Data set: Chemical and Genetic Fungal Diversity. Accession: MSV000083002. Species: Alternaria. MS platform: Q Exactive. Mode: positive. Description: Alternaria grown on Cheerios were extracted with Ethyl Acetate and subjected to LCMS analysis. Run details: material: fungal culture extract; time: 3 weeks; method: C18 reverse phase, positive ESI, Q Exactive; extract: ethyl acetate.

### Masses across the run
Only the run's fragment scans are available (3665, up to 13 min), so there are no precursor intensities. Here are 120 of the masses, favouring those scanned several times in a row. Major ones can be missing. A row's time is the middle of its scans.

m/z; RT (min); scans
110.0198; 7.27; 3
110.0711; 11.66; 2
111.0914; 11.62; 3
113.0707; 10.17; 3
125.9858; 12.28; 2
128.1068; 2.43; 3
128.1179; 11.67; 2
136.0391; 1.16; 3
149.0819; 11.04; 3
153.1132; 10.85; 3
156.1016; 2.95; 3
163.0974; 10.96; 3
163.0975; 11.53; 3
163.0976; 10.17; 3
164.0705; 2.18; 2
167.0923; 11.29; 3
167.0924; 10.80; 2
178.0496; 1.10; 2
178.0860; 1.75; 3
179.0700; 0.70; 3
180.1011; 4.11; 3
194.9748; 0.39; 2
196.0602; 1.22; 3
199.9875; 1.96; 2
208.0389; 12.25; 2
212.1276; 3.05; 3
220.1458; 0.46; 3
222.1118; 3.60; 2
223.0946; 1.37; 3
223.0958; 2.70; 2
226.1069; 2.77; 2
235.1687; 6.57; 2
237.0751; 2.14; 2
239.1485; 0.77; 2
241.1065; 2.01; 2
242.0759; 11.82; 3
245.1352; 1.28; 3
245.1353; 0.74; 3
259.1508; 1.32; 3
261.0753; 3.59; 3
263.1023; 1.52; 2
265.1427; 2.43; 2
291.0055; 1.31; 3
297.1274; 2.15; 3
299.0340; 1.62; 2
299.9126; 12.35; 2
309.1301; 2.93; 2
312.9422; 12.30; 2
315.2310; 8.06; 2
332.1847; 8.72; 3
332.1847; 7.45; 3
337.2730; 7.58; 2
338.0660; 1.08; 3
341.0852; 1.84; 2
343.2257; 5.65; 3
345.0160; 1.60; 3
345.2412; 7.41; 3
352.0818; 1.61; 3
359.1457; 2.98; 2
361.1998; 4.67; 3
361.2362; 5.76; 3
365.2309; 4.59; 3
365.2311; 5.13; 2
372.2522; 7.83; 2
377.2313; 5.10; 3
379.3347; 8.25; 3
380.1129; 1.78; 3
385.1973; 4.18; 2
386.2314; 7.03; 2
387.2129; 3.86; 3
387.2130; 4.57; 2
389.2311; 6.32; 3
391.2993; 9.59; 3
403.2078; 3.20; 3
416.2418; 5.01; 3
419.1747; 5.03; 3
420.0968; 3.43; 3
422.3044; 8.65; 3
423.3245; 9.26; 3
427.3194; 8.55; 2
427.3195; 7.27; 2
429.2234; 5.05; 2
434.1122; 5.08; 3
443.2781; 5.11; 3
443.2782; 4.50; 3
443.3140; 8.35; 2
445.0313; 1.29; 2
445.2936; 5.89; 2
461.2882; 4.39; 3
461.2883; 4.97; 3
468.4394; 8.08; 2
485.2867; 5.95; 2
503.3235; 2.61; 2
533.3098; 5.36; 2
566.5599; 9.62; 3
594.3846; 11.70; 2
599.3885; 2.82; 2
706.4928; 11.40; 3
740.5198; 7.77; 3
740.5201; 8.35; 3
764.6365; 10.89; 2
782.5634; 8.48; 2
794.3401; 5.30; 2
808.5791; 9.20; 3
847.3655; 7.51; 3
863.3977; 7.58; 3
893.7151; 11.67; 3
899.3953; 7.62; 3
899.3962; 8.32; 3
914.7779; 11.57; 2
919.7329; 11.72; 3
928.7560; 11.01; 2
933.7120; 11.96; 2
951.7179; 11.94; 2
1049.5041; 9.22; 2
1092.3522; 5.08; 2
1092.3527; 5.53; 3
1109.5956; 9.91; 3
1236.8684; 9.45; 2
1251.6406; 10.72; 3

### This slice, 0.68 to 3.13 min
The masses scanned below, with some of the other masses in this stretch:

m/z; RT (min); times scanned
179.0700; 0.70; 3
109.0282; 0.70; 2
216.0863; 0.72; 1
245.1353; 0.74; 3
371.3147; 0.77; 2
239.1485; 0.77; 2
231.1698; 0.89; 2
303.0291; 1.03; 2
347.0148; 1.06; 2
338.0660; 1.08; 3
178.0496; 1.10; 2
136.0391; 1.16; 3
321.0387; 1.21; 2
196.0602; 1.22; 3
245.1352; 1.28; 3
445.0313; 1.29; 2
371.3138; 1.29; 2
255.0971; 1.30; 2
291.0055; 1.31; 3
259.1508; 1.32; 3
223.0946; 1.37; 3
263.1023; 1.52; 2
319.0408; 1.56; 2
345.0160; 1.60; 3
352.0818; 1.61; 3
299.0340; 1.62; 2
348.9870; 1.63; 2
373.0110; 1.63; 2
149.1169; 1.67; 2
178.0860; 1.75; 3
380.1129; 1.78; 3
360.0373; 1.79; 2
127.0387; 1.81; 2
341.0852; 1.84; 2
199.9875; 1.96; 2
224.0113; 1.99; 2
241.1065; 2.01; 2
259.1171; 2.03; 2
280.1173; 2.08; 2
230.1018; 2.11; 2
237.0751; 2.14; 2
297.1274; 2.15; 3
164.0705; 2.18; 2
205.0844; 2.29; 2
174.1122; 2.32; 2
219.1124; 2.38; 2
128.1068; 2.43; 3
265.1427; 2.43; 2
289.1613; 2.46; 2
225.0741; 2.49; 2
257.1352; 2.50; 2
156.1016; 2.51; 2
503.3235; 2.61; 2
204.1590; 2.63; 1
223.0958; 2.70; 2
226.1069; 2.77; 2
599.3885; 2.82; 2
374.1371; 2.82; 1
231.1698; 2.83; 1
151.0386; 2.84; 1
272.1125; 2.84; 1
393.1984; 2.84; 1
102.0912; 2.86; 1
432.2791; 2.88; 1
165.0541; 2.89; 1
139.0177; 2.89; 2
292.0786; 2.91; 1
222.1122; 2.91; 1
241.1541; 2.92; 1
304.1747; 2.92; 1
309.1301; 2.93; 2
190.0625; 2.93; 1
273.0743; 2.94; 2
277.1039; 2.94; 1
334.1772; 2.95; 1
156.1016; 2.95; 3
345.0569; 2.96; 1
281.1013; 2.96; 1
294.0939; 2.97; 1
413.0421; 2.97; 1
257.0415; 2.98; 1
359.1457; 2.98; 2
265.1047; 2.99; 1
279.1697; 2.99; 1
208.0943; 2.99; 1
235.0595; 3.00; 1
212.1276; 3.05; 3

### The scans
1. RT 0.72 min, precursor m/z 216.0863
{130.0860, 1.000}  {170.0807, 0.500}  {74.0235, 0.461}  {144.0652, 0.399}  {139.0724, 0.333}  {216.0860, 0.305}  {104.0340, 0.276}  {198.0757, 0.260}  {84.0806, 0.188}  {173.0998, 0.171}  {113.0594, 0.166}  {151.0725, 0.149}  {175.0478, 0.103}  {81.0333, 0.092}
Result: C9H14NO5+; most likely C9H13NO5 as [M+H]+. No structure assigned.

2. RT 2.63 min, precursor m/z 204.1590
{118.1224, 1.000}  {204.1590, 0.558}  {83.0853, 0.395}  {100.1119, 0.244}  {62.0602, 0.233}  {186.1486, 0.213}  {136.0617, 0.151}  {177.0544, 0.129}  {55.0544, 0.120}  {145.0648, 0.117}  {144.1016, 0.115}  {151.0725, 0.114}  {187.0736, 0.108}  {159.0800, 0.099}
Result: The ion is C10H22NO3+.

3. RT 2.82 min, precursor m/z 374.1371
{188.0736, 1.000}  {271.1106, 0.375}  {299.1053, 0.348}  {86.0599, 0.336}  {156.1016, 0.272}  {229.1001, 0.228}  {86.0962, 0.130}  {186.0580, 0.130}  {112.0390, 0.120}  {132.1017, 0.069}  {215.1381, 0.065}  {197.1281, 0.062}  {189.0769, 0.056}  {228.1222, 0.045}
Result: Neutral losses: C2H5NO2 to 299.1053. C15H24N3O6S+; most likely C15H23N3O6S as [M+H]+. No structure assigned. Likely class: Carboxylic acids and derivatives.

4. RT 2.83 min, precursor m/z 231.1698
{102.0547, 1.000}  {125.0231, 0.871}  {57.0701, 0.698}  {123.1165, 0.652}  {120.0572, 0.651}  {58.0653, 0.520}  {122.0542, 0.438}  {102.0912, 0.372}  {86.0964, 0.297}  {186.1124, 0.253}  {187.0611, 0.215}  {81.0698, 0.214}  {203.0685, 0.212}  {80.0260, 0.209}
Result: Neutral losses: C2H7N to 186.1124. C11H23N2O3+; most likely C11H19NO3 as [M+NH4]+. No structure assigned.

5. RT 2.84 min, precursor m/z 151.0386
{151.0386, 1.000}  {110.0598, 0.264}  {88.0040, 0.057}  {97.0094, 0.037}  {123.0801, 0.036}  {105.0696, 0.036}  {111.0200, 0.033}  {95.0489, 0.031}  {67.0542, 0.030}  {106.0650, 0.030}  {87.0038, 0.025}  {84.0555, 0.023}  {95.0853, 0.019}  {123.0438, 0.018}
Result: The ion is C8H7O3+. Another ion of the same compound would help confirm this.

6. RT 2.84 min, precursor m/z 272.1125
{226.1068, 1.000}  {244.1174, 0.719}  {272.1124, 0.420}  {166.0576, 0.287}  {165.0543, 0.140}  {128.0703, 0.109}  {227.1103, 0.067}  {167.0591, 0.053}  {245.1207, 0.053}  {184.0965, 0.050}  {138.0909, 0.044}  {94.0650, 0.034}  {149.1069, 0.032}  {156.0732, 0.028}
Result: Neutral losses: CO to 244.1174, CH2O2 to 226.1068. C12H18NO6+; most likely C12H17NO6 as [M+H]+. No structure assigned. A better scan would help confirm this.

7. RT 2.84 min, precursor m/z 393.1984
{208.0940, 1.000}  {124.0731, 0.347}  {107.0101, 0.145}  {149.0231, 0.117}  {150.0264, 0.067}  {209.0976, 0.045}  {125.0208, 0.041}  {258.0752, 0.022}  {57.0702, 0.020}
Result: Best ion formula, uncertain: C18H30N2NaO6+.

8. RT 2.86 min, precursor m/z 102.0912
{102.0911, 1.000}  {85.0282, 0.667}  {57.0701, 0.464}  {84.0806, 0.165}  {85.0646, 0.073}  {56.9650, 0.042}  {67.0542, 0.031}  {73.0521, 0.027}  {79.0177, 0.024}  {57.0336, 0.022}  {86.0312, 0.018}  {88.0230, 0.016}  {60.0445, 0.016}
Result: Neutral losses: NH3 to 85.0646, H2O to 84.0806, CH3NO to 57.0701. The ion is C5H12NO+.

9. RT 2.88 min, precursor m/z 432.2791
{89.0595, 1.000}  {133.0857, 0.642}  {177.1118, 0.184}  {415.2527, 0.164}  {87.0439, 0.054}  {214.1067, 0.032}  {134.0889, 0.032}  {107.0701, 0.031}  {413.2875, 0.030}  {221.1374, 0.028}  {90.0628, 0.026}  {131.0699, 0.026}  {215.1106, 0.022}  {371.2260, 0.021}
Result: Neutral losses: NH3 to 415.2527. [M+NH4]+ of C18H38O10, probably Nonaethylene glycol, OCCOCCOCCOCCOCCOCCOCCOCCOCCO. Likely class: Organooxygen compounds.
Ranked candidates for C18H38O10 [M+NH4]+: Nonaethylene glycol, OCCOCCOCCOCCOCCOCCOCCOCCOCCO: 0.88 | other: 0.12

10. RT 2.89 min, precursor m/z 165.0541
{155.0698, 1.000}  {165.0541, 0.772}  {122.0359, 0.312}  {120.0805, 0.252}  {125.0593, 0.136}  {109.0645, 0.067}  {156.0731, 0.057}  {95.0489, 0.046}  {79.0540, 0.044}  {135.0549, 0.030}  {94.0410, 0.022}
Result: Fragments with one fitting formula: 125.0593 C7H9O2+, 109.0645 C7H9O+.

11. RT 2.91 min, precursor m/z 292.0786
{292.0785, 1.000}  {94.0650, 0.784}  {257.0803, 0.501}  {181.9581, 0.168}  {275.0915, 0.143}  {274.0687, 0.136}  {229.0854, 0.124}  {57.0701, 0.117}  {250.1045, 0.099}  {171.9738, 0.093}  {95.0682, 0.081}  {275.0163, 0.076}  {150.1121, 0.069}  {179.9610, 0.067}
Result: Neutral losses: H2O to 274.0687. Fragments with one fitting formula: 150.1121 C6H16NO3+, 94.0650 C6H8N+, 57.0701 C4H9+.

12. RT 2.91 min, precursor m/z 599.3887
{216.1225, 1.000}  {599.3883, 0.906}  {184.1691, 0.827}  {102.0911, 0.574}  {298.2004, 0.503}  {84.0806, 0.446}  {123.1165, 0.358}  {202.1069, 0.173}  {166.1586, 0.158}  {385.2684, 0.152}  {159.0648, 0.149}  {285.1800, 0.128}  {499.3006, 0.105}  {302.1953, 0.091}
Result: Best ion formula, uncertain: C31H55N2O9+.

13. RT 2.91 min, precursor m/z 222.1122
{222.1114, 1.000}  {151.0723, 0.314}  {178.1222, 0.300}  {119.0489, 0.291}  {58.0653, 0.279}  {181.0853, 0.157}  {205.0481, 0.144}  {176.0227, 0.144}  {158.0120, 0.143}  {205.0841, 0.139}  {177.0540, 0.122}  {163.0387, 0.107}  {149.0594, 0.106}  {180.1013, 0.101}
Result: Neutral losses: C2H2O to 180.1013, CO2 to 178.1222, C2H7N to 177.0540, C3H9N to 163.0387. Best ion formula, uncertain: C12H16NO3+.

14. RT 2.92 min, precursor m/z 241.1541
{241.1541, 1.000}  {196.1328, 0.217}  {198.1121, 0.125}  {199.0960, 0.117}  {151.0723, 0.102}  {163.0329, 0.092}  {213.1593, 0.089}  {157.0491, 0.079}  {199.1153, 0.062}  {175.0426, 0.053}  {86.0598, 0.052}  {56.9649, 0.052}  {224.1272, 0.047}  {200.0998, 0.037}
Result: Neutral losses: NH3 to 224.1272, CO to 213.1593, CH3NO to 196.1328. Best ion formula, uncertain: C12H21N2O3+.

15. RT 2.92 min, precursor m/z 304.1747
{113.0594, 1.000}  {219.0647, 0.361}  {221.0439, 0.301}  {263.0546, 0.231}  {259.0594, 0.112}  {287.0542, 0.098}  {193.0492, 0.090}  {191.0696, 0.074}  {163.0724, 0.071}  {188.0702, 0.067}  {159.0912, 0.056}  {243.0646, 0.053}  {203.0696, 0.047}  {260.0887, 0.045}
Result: Tentatively C=C(C)C(=O)OCCOCCOCCOC(=O)C(=C)C or a related isomer (C14H22O6, [M+NH4]+).

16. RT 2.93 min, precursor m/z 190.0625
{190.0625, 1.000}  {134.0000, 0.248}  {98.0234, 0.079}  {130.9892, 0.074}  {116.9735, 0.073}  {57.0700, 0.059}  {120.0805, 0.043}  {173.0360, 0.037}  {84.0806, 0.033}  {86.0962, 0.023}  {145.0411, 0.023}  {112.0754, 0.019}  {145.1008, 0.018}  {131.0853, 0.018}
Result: Neutral losses: NH3 to 173.0360, C4H8 to 134.0000, C3H9N to 130.9892. C8H13ClNO2+; most likely C8H12ClNO2 as [M+H]+. No structure assigned.

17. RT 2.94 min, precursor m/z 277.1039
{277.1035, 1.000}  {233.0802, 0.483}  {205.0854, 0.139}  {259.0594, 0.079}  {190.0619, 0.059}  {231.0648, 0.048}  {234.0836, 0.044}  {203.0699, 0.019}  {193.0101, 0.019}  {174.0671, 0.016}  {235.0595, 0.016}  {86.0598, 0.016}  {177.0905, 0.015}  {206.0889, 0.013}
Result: Best ion formula, uncertain: C13H18NaO5+.

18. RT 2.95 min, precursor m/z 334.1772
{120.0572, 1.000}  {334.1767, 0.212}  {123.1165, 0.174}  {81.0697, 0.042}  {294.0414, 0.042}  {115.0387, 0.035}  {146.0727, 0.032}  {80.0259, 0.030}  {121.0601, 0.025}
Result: C16H29ClNO4+; most likely C16H28ClNO4 as [M+H]+. No structure assigned.
Ranked candidates for C16H28ClNO4 [M+H]+: CC1(C)CC(OC(=O)CCCC(=O)O)CC(C)(C)N1CCCl (in silico): 0.14 | other: 0.86

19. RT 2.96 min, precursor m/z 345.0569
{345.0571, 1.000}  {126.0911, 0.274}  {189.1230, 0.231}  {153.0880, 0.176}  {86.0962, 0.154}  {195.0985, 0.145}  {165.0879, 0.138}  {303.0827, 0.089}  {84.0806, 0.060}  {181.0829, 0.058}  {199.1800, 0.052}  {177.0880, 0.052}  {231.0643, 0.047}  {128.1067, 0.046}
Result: Fragments with one fitting formula: 128.1067 C7H14NO+, 126.0911 C7H12NO+, 86.0962 C5H12N+, 84.0806 C5H10N+.

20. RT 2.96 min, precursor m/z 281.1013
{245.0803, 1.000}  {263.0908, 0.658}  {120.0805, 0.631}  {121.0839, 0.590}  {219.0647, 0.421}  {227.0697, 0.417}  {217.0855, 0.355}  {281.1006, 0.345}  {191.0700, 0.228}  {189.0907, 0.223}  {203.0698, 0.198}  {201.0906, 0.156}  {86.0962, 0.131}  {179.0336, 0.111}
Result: Neutral losses: H2O to 263.0908, 2 H2O to 245.0803, 3 H2O to 227.0697, CH2O2 + H2O to 217.0855. Fragments with one fitting formula: 120.0805 C8H10N+, 86.0962 C5H12N+.

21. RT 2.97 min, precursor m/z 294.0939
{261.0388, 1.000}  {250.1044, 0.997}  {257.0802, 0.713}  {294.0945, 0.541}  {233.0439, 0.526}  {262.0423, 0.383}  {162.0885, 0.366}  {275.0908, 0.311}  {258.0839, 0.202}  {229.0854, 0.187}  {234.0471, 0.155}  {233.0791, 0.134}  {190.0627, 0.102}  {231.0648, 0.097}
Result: Neutral losses: CO2 to 250.1044. Best ion formula, uncertain: C12H17NNaO6+. Another ion of the same compound would help confirm this.

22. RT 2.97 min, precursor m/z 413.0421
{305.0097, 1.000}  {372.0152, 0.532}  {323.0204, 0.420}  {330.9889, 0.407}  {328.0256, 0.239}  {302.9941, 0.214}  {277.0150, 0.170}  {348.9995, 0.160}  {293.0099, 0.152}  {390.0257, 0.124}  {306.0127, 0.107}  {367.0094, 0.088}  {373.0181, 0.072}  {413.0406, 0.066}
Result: Reads as iron adduct ion (FeC18H17N2O6+).

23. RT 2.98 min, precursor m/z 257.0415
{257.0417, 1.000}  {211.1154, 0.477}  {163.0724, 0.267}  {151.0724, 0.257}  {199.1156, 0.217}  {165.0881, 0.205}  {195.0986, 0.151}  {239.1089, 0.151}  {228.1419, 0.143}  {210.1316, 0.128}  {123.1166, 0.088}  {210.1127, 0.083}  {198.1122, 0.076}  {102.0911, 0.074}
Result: Best ion formula, uncertain: C12H10NaO5+. Another ion of the same compound would help confirm this.

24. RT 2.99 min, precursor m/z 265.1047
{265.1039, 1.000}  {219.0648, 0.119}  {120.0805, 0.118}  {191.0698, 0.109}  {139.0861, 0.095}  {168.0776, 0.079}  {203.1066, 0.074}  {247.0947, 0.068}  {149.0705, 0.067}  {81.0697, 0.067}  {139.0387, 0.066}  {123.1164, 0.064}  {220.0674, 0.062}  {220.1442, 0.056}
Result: Neutral losses: H2O to 247.0947. Fragments with one fitting formula: 139.0861 C7H11N2O+, 139.0387 C7H7O3+, 123.1164 C9H15+, 120.0805 C8H10N+, 81.0697 C6H9+.

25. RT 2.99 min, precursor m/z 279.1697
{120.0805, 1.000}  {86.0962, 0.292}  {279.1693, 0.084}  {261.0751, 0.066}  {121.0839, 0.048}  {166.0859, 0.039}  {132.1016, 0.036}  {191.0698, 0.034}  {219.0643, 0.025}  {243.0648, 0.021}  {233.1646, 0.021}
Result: Tentatively H-Phe-Leu-OH, CC(C)CC(NC(=O)C(N)Cc1ccccc1)C(=O)O or a related isomer (C15H22N2O3, [M+H]+). Likely class: Carboxylic acids and derivatives.

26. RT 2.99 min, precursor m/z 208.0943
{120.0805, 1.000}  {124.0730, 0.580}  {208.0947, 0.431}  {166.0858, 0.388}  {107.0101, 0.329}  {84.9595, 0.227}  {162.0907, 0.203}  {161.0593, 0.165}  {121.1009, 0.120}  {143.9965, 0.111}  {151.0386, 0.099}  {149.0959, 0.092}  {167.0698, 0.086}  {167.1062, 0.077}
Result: Best ion formula, uncertain: C9H15NNaO3+. This spectrum alone may not be enough to confirm it.

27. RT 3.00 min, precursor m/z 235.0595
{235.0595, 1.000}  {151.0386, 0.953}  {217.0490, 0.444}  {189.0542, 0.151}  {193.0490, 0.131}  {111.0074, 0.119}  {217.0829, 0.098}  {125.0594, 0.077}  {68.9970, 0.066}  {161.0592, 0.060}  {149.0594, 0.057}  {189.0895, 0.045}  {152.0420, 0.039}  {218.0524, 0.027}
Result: Neutral losses: H2O to 217.0490, C2H2O to 193.0490, CH2O2 to 189.0542. C12H11O5+; most likely C12H10O5 as [M+H]+. No structure assigned.
Ranked candidates for C12H10O5 [M+H]+: 6-(2,4-dihydroxy-6-methylphenyl)-4-hydroxypyran-2-one, Cc1cc(O)cc(O)c1-c1cc(O)cc(=O)o1: 0.37 | 3-acetyl-4,7-dihydroxy-5-methylchromen-2-one, CC(=O)c1c(O)c2c(C)cc(O)cc2oc1=O: 0.12 | 6-[(3,5-dihydroxyphenyl)methyl]-4-hydroxypyran-2-one, O=c1cc(O)cc(Cc2cc(O)cc(O)c2)o1: 0.03 | other: 0.48

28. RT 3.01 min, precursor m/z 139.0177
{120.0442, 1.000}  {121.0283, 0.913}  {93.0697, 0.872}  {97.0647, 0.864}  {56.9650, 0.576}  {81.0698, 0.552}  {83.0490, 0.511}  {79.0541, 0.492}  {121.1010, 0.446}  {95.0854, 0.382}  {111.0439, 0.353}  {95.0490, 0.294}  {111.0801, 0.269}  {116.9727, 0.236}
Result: Unknown.

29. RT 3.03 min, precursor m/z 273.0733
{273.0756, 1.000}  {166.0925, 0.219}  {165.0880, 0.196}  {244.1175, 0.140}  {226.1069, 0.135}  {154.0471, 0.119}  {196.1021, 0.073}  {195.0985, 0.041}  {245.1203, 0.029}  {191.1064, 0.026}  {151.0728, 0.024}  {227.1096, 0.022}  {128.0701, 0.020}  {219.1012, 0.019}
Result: Fragments with one fitting formula: 128.0701 C6H10NO2+.

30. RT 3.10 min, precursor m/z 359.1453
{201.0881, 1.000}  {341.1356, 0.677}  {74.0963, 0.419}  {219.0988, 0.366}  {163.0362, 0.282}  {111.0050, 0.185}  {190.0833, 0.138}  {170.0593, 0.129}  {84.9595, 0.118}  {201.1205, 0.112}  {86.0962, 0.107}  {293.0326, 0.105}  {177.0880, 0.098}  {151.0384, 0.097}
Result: Neutral losses: H2O to 341.1356. Fragments with one fitting formula: 86.0962 C5H12N+, 74.0963 C4H12N+.

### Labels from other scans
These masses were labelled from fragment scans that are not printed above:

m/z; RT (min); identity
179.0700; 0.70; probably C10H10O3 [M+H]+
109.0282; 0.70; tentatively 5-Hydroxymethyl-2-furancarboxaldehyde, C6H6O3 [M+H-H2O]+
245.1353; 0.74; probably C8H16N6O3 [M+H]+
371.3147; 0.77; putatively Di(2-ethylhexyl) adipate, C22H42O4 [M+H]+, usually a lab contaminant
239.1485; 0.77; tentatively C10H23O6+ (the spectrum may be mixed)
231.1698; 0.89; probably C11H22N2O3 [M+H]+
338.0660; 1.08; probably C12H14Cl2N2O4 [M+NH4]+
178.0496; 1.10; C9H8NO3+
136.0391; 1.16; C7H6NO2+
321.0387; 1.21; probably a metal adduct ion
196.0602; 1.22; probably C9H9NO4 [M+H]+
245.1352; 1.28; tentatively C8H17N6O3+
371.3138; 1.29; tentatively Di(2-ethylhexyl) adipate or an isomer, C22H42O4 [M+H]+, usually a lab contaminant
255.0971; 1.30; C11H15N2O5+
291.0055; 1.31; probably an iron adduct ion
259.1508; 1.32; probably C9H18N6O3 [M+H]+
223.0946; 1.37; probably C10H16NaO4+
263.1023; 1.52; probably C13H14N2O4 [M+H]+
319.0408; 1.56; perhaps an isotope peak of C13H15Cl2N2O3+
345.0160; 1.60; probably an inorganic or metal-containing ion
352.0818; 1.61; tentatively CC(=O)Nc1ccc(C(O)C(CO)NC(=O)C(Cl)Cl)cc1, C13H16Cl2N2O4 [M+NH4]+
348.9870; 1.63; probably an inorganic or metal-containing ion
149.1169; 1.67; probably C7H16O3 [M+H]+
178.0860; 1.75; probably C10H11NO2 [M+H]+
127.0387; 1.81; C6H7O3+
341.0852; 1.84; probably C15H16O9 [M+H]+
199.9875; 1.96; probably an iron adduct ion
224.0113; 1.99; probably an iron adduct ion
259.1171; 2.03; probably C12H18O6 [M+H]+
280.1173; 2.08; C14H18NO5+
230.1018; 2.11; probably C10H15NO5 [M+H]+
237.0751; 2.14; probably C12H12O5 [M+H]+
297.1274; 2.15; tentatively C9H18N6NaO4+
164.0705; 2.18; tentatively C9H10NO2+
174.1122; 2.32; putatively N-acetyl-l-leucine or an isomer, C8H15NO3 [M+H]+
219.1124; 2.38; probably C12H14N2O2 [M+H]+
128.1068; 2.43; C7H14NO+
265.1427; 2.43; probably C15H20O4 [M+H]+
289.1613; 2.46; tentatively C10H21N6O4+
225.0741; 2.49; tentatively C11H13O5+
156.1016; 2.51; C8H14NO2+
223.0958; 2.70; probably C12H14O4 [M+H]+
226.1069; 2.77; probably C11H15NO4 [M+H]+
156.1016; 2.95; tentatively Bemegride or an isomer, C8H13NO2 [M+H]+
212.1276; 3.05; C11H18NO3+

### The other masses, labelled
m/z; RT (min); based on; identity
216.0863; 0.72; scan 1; probably C9H13NO5 [M+H]+
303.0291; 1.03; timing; probably [M+H-H2O]+ of the molecule that gives 338.0660 (C12H14Cl2N2O4)
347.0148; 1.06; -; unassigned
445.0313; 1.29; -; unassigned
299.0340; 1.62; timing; probably [M+H-2H2O]+ of the molecule that gives 352.0818 (tentatively CC(=O)Nc1ccc(C(O)C(CO)NC(=O)C(Cl)Cl)cc1)
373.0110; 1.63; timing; probably [M+K]+ of the molecule that gives 352.0818 (tentatively CC(=O)Nc1ccc(C(O)C(CO)NC(=O)C(Cl)Cl)cc1)
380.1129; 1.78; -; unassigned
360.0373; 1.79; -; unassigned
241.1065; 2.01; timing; probably [M+H-H2O]+ of the molecule that gives 259.1171 (C12H18O6)
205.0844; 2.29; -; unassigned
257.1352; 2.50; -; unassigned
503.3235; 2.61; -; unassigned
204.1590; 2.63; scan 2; C10H22NO3+
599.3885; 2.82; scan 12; tentatively C31H55N2O9+
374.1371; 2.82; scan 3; probably C15H23N3O6S [M+H]+
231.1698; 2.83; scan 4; probably C11H19NO3 [M+NH4]+
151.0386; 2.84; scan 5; probably C8H7O3+
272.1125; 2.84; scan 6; probably C12H17NO6 [M+H]+
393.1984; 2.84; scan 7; tentatively C18H30N2NaO6+
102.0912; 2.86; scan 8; C5H12NO+
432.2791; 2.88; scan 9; likely Nonaethylene glycol, C18H38O10 [M+NH4]+, usually a lab contaminant
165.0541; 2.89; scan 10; unassigned
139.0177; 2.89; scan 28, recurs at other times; unassigned (perhaps background, or a peak's tail)
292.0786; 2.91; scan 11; unassigned
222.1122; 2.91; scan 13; tentatively C12H16NO3+
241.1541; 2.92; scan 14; tentatively C12H21N2O3+
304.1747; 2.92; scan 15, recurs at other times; tentatively C=C(C)C(=O)OCCOCCOCCOC(=O)C(=C)C or an isomer, C14H22O6 [M+NH4]+, usually a lab contaminant (perhaps background, or a peak's tail)
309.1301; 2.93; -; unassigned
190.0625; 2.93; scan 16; probably C8H12ClNO2 [M+H]+
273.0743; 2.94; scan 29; unassigned
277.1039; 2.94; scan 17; tentatively C13H18NaO5+
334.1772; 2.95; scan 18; probably C16H28ClNO4 [M+H]+
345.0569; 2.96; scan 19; unassigned
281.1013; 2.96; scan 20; unassigned
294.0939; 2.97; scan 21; tentatively C12H17NNaO6+
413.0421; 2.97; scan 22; probably an iron adduct ion
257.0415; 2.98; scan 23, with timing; probably [M+Na]+ of the molecule that gives 235.0595 (C12H10O5)
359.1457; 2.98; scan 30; unassigned
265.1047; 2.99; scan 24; unassigned
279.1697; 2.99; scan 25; tentatively H-Phe-Leu-OH or an isomer, C15H22N2O3 [M+H]+
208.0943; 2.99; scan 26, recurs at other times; tentatively C9H15NNaO3+ (perhaps background, or a peak's tail)
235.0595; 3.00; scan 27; probably C12H10O5 [M+H]+

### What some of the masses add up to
- At 1.08 min, 2 masses probably come from one molecule, C12H14Cl2N2O4: 338.0660 [M+NH4]+ and 303.0291 [M+H-H2O]+.
- At 1.61 min, 3 masses probably come from one molecule, tentatively CC(=O)Nc1ccc(C(O)C(CO)NC(=O)C(Cl)Cl)cc1 (C13H16Cl2N2O4): 352.0818 [M+NH4]+, 373.0110 [M+K]+ and 299.0340 [M+H-2H2O]+.
- At 2.03 min, 2 masses probably come from one molecule, C12H18O6: 259.1171 [M+H]+ and 241.1065 [M+H-H2O]+.
- At 3.00 min, 2 masses probably come from one molecule, C12H10O5: 235.0595 [M+H]+ and 257.0415 [M+Na]+.